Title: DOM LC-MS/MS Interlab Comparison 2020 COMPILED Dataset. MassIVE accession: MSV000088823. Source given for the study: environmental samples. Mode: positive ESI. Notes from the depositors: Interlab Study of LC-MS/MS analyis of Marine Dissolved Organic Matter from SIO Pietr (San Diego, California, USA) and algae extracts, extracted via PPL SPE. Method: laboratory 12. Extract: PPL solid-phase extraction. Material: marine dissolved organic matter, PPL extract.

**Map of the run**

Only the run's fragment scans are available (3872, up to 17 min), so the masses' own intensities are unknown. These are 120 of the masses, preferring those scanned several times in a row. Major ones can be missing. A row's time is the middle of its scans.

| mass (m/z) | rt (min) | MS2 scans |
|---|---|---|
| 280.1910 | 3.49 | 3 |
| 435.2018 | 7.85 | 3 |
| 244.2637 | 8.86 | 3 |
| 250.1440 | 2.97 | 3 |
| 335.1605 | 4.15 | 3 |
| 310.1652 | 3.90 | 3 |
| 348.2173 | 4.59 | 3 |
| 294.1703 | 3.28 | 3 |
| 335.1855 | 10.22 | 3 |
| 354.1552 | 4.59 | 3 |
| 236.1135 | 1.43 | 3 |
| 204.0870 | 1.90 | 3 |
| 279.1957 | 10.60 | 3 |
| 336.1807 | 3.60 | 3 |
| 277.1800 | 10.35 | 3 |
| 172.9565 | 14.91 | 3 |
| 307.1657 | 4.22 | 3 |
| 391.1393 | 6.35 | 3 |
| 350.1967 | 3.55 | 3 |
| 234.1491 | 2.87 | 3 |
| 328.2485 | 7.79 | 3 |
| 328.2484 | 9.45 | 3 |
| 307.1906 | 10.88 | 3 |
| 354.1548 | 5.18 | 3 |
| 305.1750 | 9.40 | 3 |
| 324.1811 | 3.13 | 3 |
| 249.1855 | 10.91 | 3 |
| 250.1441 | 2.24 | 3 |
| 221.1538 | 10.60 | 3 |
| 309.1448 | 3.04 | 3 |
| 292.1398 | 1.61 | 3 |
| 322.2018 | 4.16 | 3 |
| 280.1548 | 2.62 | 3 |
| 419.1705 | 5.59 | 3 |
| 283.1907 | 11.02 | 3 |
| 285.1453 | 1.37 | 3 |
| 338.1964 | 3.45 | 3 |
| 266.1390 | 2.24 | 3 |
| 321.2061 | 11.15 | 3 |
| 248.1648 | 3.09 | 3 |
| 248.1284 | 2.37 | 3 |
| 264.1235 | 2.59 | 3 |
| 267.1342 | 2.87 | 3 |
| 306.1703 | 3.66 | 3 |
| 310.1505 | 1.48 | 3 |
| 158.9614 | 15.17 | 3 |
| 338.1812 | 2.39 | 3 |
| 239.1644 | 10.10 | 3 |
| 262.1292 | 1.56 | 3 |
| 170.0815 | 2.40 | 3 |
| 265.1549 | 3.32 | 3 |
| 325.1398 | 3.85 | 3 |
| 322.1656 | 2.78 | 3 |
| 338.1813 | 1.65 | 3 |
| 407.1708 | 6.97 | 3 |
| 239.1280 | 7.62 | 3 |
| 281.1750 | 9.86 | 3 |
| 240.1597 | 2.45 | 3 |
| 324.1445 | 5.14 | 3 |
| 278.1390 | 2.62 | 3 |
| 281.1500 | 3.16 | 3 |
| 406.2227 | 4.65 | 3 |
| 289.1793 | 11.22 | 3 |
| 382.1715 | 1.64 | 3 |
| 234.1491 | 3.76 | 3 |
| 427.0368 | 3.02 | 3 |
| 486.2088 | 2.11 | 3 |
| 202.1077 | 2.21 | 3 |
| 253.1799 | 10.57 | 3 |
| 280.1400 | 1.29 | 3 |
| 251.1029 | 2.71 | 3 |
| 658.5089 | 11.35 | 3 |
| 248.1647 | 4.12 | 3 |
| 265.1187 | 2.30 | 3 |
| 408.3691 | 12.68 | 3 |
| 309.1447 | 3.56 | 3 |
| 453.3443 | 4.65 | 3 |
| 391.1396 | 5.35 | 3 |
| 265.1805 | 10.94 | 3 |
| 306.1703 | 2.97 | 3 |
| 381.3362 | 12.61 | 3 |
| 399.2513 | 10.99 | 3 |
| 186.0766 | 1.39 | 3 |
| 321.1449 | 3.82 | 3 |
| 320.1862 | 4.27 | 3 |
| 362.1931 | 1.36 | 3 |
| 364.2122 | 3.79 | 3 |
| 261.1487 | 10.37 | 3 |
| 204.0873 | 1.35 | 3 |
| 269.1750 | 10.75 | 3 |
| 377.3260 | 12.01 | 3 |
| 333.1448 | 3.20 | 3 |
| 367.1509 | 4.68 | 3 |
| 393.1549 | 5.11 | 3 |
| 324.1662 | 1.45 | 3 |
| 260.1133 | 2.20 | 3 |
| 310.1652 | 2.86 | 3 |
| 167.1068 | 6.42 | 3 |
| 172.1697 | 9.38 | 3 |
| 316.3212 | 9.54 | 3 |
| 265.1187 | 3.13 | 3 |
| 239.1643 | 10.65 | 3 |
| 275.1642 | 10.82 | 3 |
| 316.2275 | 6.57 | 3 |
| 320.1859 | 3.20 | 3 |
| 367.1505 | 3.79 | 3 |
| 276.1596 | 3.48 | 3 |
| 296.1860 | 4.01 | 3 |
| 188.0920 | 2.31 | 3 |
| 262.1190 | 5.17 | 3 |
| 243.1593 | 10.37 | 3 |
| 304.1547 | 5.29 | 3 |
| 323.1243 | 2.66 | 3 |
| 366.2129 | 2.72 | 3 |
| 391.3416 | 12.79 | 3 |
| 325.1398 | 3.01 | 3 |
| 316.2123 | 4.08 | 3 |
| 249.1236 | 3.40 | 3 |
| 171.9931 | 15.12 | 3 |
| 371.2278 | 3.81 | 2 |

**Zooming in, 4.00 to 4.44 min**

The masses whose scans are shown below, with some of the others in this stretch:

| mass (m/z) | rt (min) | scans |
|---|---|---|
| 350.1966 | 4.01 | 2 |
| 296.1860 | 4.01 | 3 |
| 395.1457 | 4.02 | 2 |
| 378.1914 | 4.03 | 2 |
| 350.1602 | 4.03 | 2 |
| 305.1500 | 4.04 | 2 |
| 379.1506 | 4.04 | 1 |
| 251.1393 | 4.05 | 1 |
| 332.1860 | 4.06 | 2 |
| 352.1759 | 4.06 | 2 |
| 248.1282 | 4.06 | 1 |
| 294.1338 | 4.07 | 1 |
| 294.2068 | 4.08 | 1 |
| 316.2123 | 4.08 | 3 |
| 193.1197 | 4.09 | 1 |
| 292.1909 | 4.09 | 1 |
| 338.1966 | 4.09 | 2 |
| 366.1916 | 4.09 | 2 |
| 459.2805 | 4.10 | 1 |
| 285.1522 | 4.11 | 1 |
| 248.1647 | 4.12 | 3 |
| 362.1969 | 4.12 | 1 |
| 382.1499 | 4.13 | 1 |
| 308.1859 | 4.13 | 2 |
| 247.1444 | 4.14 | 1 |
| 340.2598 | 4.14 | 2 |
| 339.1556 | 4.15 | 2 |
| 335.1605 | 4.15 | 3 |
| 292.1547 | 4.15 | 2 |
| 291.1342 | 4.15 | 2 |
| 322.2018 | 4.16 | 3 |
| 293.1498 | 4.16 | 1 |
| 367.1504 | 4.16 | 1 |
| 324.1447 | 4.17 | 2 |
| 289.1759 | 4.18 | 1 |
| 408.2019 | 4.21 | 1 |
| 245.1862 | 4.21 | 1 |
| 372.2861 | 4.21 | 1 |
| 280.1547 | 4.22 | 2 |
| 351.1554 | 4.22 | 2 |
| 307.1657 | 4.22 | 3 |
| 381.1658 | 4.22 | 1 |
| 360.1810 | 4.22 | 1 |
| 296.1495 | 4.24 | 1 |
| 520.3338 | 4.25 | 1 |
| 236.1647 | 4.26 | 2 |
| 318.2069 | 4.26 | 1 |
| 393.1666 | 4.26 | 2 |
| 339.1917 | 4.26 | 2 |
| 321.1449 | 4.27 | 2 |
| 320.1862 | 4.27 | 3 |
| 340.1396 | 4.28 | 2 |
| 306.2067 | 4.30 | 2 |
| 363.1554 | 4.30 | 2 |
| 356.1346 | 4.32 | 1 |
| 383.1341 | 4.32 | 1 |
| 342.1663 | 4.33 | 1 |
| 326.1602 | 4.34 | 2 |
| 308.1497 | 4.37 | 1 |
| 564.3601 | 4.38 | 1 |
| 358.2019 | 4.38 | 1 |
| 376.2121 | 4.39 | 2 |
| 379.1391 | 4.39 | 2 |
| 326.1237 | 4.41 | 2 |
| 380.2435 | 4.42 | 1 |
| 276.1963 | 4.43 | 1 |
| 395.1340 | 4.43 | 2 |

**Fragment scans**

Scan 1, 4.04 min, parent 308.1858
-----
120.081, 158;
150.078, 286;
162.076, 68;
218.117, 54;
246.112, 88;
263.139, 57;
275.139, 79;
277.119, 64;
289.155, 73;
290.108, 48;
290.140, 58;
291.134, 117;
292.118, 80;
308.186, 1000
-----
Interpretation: Ion formula probably C17H26NO4+. A better scan would help confirm this.

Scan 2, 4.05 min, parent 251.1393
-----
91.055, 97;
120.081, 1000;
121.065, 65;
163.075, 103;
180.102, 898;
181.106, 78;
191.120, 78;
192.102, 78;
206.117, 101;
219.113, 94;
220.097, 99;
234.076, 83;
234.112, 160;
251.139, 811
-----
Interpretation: Likely formula C13H18N2O3 ([M+H]+, ion C13H19N2O3+). Likely class: Carboxylic acids and derivatives.
Peak formulas, by exact mass: 91.055 C7H7+ loss of C6H12N2O3; 120.081 C8H10N+ loss of C5H9NO3; 121.065 C8H9O+ loss of C5H10N2O2; 163.075 C10H11O2+ loss of C3H8N2O; 180.102 C10H14NO2+ loss of C3H5NO; 192.102 C11H14NO2+ loss of C2H5NO; 206.117 C12H16NO2+ loss of CH3NO; 219.113 C12H15N2O2+ loss of CH4O; 220.097 C12H14NO3+ loss of CH5N; 234.112 C13H16NO3+ loss of NH3; 251.139 C13H19N2O3+ (precursor)
Structure candidates for C13H18N2O3 [M+H]+, most likely first: COC(=O)C(Cc1ccccc1)NC(=O)C(C)N: 0.61; none of these: 0.39

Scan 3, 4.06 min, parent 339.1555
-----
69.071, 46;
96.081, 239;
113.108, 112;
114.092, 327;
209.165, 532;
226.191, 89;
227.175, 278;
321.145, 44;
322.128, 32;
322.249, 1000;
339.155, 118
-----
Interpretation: Composition C16H23N2O6+; not identified further. A better scan would help confirm this.

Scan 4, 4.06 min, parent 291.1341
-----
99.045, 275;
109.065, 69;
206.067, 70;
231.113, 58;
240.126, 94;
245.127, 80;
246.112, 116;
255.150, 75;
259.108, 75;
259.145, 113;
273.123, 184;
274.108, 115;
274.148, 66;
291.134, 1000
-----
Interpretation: Composition C15H19N2O4+; not identified further.
Peak formulas, by exact mass: 99.045 C5H7O2+ loss of C10H12N2O2; 109.065 C7H9O+ loss of C8H10N2O3; 231.113 C13H15N2O2+ loss of C2H4O2; 259.108 C14H15N2O3+ loss of CH4O; 274.108 C15H16NO4+ loss of NH3; 291.134 C15H19N2O4+ (precursor)

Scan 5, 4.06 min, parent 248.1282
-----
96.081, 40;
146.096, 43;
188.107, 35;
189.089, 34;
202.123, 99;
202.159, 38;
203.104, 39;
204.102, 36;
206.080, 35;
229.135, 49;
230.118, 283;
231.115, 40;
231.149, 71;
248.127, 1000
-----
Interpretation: Composition C14H18NO3+; not identified further.
Peak formulas, by exact mass: 96.081 C6H10N+ loss of C8H8O3; 146.096 C10H12N+ loss of C4H6O3; 188.107 C12H14NO+ loss of C2H4O2; 202.123 C13H16NO+ loss of CH2O2; 204.102 C12H14NO2+ loss of C2H4O; 230.118 C14H16NO2+ loss of H2O; 248.127 C14H18NO3+ (precursor)

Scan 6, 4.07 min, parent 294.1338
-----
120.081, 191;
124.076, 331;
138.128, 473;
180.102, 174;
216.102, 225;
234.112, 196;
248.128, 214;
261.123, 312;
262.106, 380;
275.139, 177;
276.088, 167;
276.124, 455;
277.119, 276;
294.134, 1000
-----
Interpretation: Likely formula C15H19NO5 ([M+H]+, ion C15H20NO5+).
Peak formulas, by exact mass: 120.081 C8H10N+ loss of C7H10O5; 124.076 C7H10NO+ loss of C8H10O4; 138.128 C9H16N+ loss of C6H4O5; 180.102 C10H14NO2+ loss of C5H6O3; 216.102 C13H14NO2+ loss of C2H6O3; 248.128 C14H18NO3+ loss of CH2O2; 276.124 C15H18NO4+ loss of H2O; 294.134 C15H20NO5+ (precursor)

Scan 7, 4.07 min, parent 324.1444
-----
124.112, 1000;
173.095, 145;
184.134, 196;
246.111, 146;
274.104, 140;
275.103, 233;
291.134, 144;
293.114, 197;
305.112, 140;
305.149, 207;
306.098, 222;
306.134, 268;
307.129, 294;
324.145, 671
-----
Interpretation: Ion formula probably C16H22NO6+.
Peak formulas, by exact mass: 124.112 C8H14N+; 184.134 C10H18NO2+ loss of C6H4O4; 306.134 C16H20NO5+ loss of H2O; 324.145 C16H22NO6+ (precursor)

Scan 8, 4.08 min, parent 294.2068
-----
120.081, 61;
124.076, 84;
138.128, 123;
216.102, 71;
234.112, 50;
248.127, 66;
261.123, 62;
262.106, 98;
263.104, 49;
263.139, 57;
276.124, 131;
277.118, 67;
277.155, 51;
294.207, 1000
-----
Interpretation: Likely formula C17H27NO3 ([M+H]+, ion C17H28NO3+).

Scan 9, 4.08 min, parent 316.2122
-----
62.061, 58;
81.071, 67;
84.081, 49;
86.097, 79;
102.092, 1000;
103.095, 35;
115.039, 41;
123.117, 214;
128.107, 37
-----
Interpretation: Likely formula C16H29NO5 ([M+H]+, ion C16H30NO5+). Likely class: Fatty Acyls.
Peak formulas, by exact mass: 62.061 C2H8NO+; 81.071 C6H9+; 84.081 C5H10N+; 86.097 C5H12N+; 102.092 C5H12NO+; 115.039 C5H7O3+; 123.117 C9H15+ loss of C7H15NO5
Structure candidates for C16H29NO5 [M+H]+, most likely first: COC(=O)CCC(=O)OCCN1C(C)(C)CC(O)CC1(C)C: 0.10; CC1(C)CC(OC(=O)CCCC(=O)O)CC(C)(C)N1CCO (in silico): 0.04; COC(=O)CCC(=O)OC1CC(C)(C)N(CCO)C(C)(C)C1 (in silico): 0.04; none of these: 0.82

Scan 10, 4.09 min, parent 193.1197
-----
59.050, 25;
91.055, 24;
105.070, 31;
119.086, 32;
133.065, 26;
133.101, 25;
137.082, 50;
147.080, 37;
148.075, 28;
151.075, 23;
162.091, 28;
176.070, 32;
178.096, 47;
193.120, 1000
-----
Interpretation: Low-mass fragments fit 119.086 C9H11+, 59.050 C3H7O+.

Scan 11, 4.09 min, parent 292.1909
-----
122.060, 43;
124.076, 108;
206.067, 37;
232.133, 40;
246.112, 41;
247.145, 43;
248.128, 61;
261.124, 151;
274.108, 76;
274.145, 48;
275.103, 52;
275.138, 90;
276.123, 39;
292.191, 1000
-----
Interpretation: Composition C17H26NO3+; not identified further. Another ion of the same compound would help confirm this.

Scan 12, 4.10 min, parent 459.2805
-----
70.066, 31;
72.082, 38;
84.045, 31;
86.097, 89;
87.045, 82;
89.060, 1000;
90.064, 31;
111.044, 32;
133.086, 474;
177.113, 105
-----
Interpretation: Tentatively decaethylene glycol, OCCOCCOCCOCCOCCOCCOCCOCCOCCOCCO (C20H42O11, [M+H]+). Likely class: Organooxygen compounds.
Peak formulas, by exact mass: 87.045 C4H7O2+; 89.060 C4H9O2+; 177.113 C8H17O4+
Structure candidates for C20H42O11 [M+H]+, most likely first: decaethylene glycol, OCCOCCOCCOCCOCCOCCOCCOCCOCCOCCO: 0.58; none of these: 0.42

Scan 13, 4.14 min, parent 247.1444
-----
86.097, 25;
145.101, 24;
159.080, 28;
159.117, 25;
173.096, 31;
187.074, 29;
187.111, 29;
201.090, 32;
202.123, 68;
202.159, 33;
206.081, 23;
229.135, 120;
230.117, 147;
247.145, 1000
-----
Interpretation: Composition C14H19N2O2+; not identified further.
Peak formulas, by exact mass: 86.097 C5H12N+ loss of C9H7NO2; 145.101 C11H13+ loss of C3H6N2O2; 159.080 C11H11O+ loss of C3H8N2O; 159.117 C12H15+ loss of C2H4N2O2; 173.096 C12H13O+ loss of C2H6N2O; 202.123 C13H16NO+ loss of CH3NO; 229.135 C14H17N2O+ loss of H2O; 230.117 C14H16NO2+ loss of NH3; 247.145 C14H19N2O2+ (precursor)

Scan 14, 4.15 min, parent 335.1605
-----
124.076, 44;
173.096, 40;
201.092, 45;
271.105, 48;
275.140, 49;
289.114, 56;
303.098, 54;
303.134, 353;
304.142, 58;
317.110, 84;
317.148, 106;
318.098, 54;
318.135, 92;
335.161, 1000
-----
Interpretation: Composition C17H23N2O5+; not identified further.
Peak formulas, by exact mass: 124.076 C7H10NO+; 173.096 C12H13O+ loss of C5H10N2O4; 201.092 C13H13O2+ loss of C4H10N2O3; 275.140 C15H19N2O3+ loss of C2H4O2; 303.134 C16H19N2O4+ loss of CH4O; 304.142 C16H20N2O4+•; 318.135 C17H20NO5+ loss of NH3; 335.161 C17H23N2O5+ (precursor)

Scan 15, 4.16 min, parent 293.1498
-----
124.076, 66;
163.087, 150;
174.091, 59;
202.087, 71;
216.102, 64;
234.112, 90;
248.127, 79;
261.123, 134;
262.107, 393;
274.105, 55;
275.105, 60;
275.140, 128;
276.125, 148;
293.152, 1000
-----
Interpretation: Composition C15H21N2O4+; not identified further.
Peak formulas, by exact mass: 124.076 C7H10NO+ loss of C8H11NO3; 163.087 C9H11N2O+ loss of C6H10O3; 202.087 C12H12NO2+ loss of C3H9NO2; 216.102 C13H14NO2+ loss of C2H7NO2; 234.112 C13H16NO3+ loss of C2H5NO; 261.123 C14H17N2O3+ loss of CH4O; 262.107 C14H16NO4+ loss of CH5N; 275.140 C15H19N2O3+ loss of H2O; 276.125 C15H18NO4+ loss of NH3; 293.152 C15H21N2O4+ (precursor)

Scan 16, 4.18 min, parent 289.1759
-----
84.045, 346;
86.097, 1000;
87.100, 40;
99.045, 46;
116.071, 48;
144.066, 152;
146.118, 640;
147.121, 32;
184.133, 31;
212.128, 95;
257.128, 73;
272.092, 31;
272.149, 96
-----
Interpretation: Likely formula C13H24N2O5 ([M+H]+, ion C13H25N2O5+). Likely class: Carboxylic acids and derivatives.
Peak formulas, by exact mass: 84.045 C4H6NO+; 86.097 C5H12N+; 99.045 C5H7O2+ loss of C8H18N2O3; 116.071 C5H10NO2+ loss of C8H15NO3; 144.066 C6H10NO3+ loss of C7H15NO2; 146.118 C7H16NO2+ loss of C6H9NO3; 212.128 C11H18NO3+ loss of C2H7NO2
Structure candidates for C13H24N2O5 [M+H]+, most likely first: COC(=O)C(N)CCC(=O)NC(CC(C)C)C(=O)OC (in silico): 0.13; none of these: 0.87

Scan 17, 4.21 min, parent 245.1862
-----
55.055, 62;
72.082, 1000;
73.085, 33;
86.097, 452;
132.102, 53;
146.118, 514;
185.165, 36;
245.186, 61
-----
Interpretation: Likely formula C12H24N2O3 ([M+H]+, ion C12H25N2O3+). Likely class: Carboxylic acids and derivatives.
Peak formulas, by exact mass: 55.055 C4H7+ loss of C8H18N2O3; 72.082 C4H10N+ loss of C8H15NO3; 86.097 C5H12N+ loss of C7H13NO3; 132.102 C6H14NO2+ loss of C6H11NO; 146.118 C7H16NO2+ loss of C5H9NO; 245.186 C12H25N2O3+ (precursor)

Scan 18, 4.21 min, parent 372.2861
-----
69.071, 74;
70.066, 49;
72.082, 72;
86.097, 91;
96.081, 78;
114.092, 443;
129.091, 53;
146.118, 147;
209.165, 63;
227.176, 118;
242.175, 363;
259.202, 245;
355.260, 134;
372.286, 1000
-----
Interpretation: Likely formula C19H37N3O4 ([M+H]+, ion C19H38N3O4+).
Peak formulas, by exact mass: 69.071 C5H9+; 70.066 C4H8N+; 72.082 C4H10N+; 86.097 C5H12N+; 96.081 C6H10N+; 114.092 C6H12NO+; 129.091 C7H13O2+; 146.118 C7H16NO2+; 209.165 C12H21N2O+ loss of C7H17NO3; 227.176 C12H23N2O2+ loss of C7H15NO2; 242.175 C13H24NO3+ loss of C6H14N2O; 259.202 C13H27N2O3+ loss of C6H11NO; 355.260 C19H35N2O4+ loss of NH3; 372.286 C19H38N3O4+ (precursor)

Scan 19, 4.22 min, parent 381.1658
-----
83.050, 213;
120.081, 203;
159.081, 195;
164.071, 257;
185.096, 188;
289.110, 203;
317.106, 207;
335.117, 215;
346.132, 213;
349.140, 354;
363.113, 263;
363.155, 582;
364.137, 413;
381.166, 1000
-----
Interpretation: Ion formula probably C18H25N2O7+.
Peak formulas, by exact mass: 83.050 C5H7O+; 120.081 C8H10N+; 159.081 C11H11O+; 164.071 C9H10NO2+; 185.096 C13H13O+ loss of C5H12N2O6; 289.110 C16H17O5+ loss of C2H8N2O2; 349.140 C17H21N2O6+ loss of CH4O; 363.155 C18H23N2O6+ loss of H2O; 381.166 C18H25N2O7+ (precursor)

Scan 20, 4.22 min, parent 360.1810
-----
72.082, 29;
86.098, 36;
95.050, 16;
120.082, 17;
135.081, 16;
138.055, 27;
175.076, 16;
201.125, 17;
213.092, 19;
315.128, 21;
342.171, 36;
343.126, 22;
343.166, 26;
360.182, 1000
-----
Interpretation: Ion formula probably C20H26NO5+.
Peak formulas, by exact mass: 72.082 C4H10N+; 86.098 C5H12N+; 95.050 C6H7O+; 120.082 C8H10N+; 135.081 C9H11O+; 138.055 C7H8NO2+; 175.076 C11H11O2+ loss of C9H15NO3; 213.092 C14H13O2+ loss of C6H13NO3; 342.171 C20H24NO4+ loss of H2O; 360.182 C20H26NO5+ (precursor)

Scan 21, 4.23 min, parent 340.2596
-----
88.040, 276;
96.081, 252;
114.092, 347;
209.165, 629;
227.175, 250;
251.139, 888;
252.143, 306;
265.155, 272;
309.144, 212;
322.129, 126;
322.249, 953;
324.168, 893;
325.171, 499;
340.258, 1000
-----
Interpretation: Ion formula probably C18H34N3O3+. A better scan would help confirm this.

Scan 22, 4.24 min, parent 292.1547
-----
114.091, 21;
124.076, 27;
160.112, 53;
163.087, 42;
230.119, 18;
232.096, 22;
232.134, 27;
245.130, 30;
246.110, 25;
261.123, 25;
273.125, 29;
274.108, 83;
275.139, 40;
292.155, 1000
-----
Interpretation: Ion formula probably C16H22NO4+. A better scan would help confirm this.
Peak formulas, by exact mass: 114.091 C6H12NO+ loss of C10H10O3; 124.076 C7H10NO+ loss of C9H12O3; 160.112 C11H14N+ loss of C5H8O4; 230.119 C14H16NO2+ loss of C2H6O2; 232.134 C14H18NO2+ loss of C2H4O2; 292.155 C16H22NO4+ (precursor)

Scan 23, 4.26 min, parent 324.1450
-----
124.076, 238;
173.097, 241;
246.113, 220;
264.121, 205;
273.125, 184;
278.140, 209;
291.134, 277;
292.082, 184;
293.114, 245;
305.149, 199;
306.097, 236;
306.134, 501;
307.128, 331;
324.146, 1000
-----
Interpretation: Composition C16H22NO6+; not identified further.
Peak formulas, by exact mass: 124.076 C7H10NO+; 173.097 C12H13O+ loss of C4H9NO5; 246.113 C14H16NO3+ loss of C2H6O3; 278.140 C15H20NO4+ loss of CH2O2; 306.134 C16H20NO5+ loss of H2O; 324.146 C16H22NO6+ (precursor)

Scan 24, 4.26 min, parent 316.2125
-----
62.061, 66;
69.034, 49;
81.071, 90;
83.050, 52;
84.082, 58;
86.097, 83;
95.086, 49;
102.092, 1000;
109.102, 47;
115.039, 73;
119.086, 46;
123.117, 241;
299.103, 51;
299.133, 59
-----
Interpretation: Likely formula C16H29NO5 ([M+H]+, ion C16H30NO5+). Likely class: Fatty Acyls.
Peak formulas, by exact mass: 62.061 C2H8NO+; 69.034 C4H5O+; 81.071 C6H9+; 83.050 C5H7O+; 84.082 C5H10N+; 86.097 C5H12N+; 95.086 C7H11+; 102.092 C5H12NO+; 109.102 C8H13+; 115.039 C5H7O3+; 119.086 C9H11+; 123.117 C9H15+ loss of C7H15NO5
Structure candidates for C16H29NO5 [M+H]+, most likely first: COC(=O)CCC(=O)OCCN1C(C)(C)CC(O)CC1(C)C: 0.10; CC1(C)CC(OC(=O)CCCC(=O)O)CC(C)(C)N1CCO (in silico): 0.04; COC(=O)CCC(=O)OC1CC(C)(C)N(CCO)C(C)(C)C1 (in silico): 0.04; none of these: 0.82

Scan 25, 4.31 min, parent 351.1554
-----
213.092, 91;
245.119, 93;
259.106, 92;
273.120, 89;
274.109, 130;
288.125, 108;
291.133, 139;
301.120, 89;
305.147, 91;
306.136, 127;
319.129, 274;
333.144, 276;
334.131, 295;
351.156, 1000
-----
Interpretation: Composition C17H23N2O6+; not identified further.
Peak formulas, by exact mass: 213.092 C14H13O2+ loss of C3H10N2O4; 245.119 C15H17O3+ loss of C2H6N2O3; 259.106 C11H17NO6+•; 273.120 C12H19NO6+•; 274.109 C15H16NO4+ loss of C2H7NO2; 288.125 C16H18NO4+ loss of CH5NO2; 301.120 C16H17N2O4+; 306.136 C16H20NO5+ loss of CH3NO; 319.129 C16H19N2O5+ loss of CH4O; 333.144 C17H21N2O5+ loss of H2O; 334.131 C17H20NO6+ loss of NH3; 351.156 C17H23N2O6+ (precursor)

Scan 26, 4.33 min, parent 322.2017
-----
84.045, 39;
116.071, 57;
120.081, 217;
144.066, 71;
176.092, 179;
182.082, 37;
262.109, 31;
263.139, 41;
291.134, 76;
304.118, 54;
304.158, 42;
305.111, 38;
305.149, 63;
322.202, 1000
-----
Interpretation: Ion formula probably C18H28NO4+.
Peak formulas, by exact mass: 84.045 C4H6NO+; 116.071 C5H10NO2+; 120.081 C8H10N+; 144.066 C6H10NO3+ loss of C12H18O; 176.092 C7H14NO4+ loss of C11H14; 182.082 C9H12NO3+ loss of C9H16O; 322.202 C18H28NO4+ (precursor)

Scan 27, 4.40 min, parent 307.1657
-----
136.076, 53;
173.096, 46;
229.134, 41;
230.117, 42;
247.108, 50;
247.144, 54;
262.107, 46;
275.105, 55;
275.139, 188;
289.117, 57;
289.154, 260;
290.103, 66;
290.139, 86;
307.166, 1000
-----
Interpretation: Composition C16H23N2O4+; not identified further.
Peak formulas, by exact mass: 136.076 C8H10NO+ loss of C8H13NO3; 229.134 C14H17N2O+ loss of C2H6O3; 247.108 C13H15N2O3+ loss of C3H8O; 247.144 C14H19N2O2+ loss of C2H4O2; 262.107 C14H16NO4+ loss of C2H7N; 275.139 C15H19N2O3+ loss of CH4O; 289.154 C16H21N2O3+ loss of H2O; 290.139 C16H20NO4+ loss of NH3; 307.166 C16H23N2O4+ (precursor)

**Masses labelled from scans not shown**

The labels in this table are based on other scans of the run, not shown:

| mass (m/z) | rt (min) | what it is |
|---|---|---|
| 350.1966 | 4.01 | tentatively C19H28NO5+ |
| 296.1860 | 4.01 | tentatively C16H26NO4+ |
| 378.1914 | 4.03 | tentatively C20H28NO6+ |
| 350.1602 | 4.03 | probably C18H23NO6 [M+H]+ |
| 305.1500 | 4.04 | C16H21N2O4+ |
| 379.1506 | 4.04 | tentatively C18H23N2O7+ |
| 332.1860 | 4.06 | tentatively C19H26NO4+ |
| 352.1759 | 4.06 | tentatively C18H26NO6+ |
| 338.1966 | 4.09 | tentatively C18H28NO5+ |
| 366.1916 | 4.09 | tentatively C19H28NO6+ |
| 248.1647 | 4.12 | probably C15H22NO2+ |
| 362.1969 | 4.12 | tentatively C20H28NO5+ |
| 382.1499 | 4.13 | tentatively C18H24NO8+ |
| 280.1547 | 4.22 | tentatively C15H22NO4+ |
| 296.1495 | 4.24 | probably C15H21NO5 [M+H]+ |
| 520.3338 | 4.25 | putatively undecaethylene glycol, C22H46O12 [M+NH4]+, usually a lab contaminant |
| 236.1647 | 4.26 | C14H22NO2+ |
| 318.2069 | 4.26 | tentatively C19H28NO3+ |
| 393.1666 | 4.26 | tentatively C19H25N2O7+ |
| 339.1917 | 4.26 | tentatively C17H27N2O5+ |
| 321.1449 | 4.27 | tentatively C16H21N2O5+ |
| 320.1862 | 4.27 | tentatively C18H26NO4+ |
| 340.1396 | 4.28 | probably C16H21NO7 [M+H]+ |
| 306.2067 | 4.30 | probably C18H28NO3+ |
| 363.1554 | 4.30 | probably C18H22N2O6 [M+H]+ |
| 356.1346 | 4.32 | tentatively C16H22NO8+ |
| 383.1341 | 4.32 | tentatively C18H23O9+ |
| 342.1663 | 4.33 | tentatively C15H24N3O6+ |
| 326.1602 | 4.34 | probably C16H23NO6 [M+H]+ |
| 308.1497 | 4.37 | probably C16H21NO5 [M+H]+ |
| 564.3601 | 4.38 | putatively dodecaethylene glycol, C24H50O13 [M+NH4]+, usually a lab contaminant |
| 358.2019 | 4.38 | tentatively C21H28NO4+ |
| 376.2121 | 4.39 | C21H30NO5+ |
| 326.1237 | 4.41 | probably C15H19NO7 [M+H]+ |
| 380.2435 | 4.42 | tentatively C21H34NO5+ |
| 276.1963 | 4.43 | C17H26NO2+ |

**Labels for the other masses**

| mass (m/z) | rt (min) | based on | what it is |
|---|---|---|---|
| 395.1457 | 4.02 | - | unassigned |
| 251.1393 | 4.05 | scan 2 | probably C13H18N2O3 [M+H]+ |
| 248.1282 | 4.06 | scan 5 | C14H18NO3+ |
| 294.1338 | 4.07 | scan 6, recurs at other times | probably C15H19NO5 [M+H]+ (perhaps background, or a peak's tail) |
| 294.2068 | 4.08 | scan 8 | probably C17H27NO3 [M+H]+ |
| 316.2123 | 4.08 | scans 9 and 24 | probably C16H29NO5 [M+H]+ |
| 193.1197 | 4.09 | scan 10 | unassigned |
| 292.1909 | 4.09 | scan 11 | probably C17H26NO3+ |
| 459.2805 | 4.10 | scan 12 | tentatively decaethylene glycol, C20H42O11 [M+H]+, usually a lab contaminant |
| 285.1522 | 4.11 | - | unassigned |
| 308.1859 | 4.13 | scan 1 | tentatively C17H26NO4+ |
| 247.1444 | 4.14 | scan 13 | C14H19N2O2+ |
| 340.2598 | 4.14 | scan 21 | tentatively C18H34N3O3+ |
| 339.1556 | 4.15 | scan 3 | probably C16H23N2O6+ |
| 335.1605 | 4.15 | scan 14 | C17H23N2O5+ |
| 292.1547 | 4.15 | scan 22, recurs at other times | tentatively C16H22NO4+ (perhaps background, or a peak's tail) |
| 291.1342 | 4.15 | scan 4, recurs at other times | C15H19N2O4+ (perhaps background, or a peak's tail) |
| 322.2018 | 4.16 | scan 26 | tentatively C18H28NO4+ |
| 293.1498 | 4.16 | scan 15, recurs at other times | C15H21N2O4+ (perhaps background, or a peak's tail) |
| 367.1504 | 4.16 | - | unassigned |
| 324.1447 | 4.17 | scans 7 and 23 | tentatively C16H22NO6+ |
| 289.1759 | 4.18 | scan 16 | probably C13H24N2O5 [M+H]+ |
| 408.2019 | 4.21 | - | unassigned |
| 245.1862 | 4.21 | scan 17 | probably C12H24N2O3 [M+H]+ |
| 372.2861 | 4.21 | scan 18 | probably C19H37N3O4 [M+H]+ |
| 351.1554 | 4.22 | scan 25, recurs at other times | C17H23N2O6+ (perhaps background, or a peak's tail) |
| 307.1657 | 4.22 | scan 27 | C16H23N2O4+ |
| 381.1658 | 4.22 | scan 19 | tentatively C18H25N2O7+ |
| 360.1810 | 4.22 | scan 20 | tentatively C20H26NO5+ |
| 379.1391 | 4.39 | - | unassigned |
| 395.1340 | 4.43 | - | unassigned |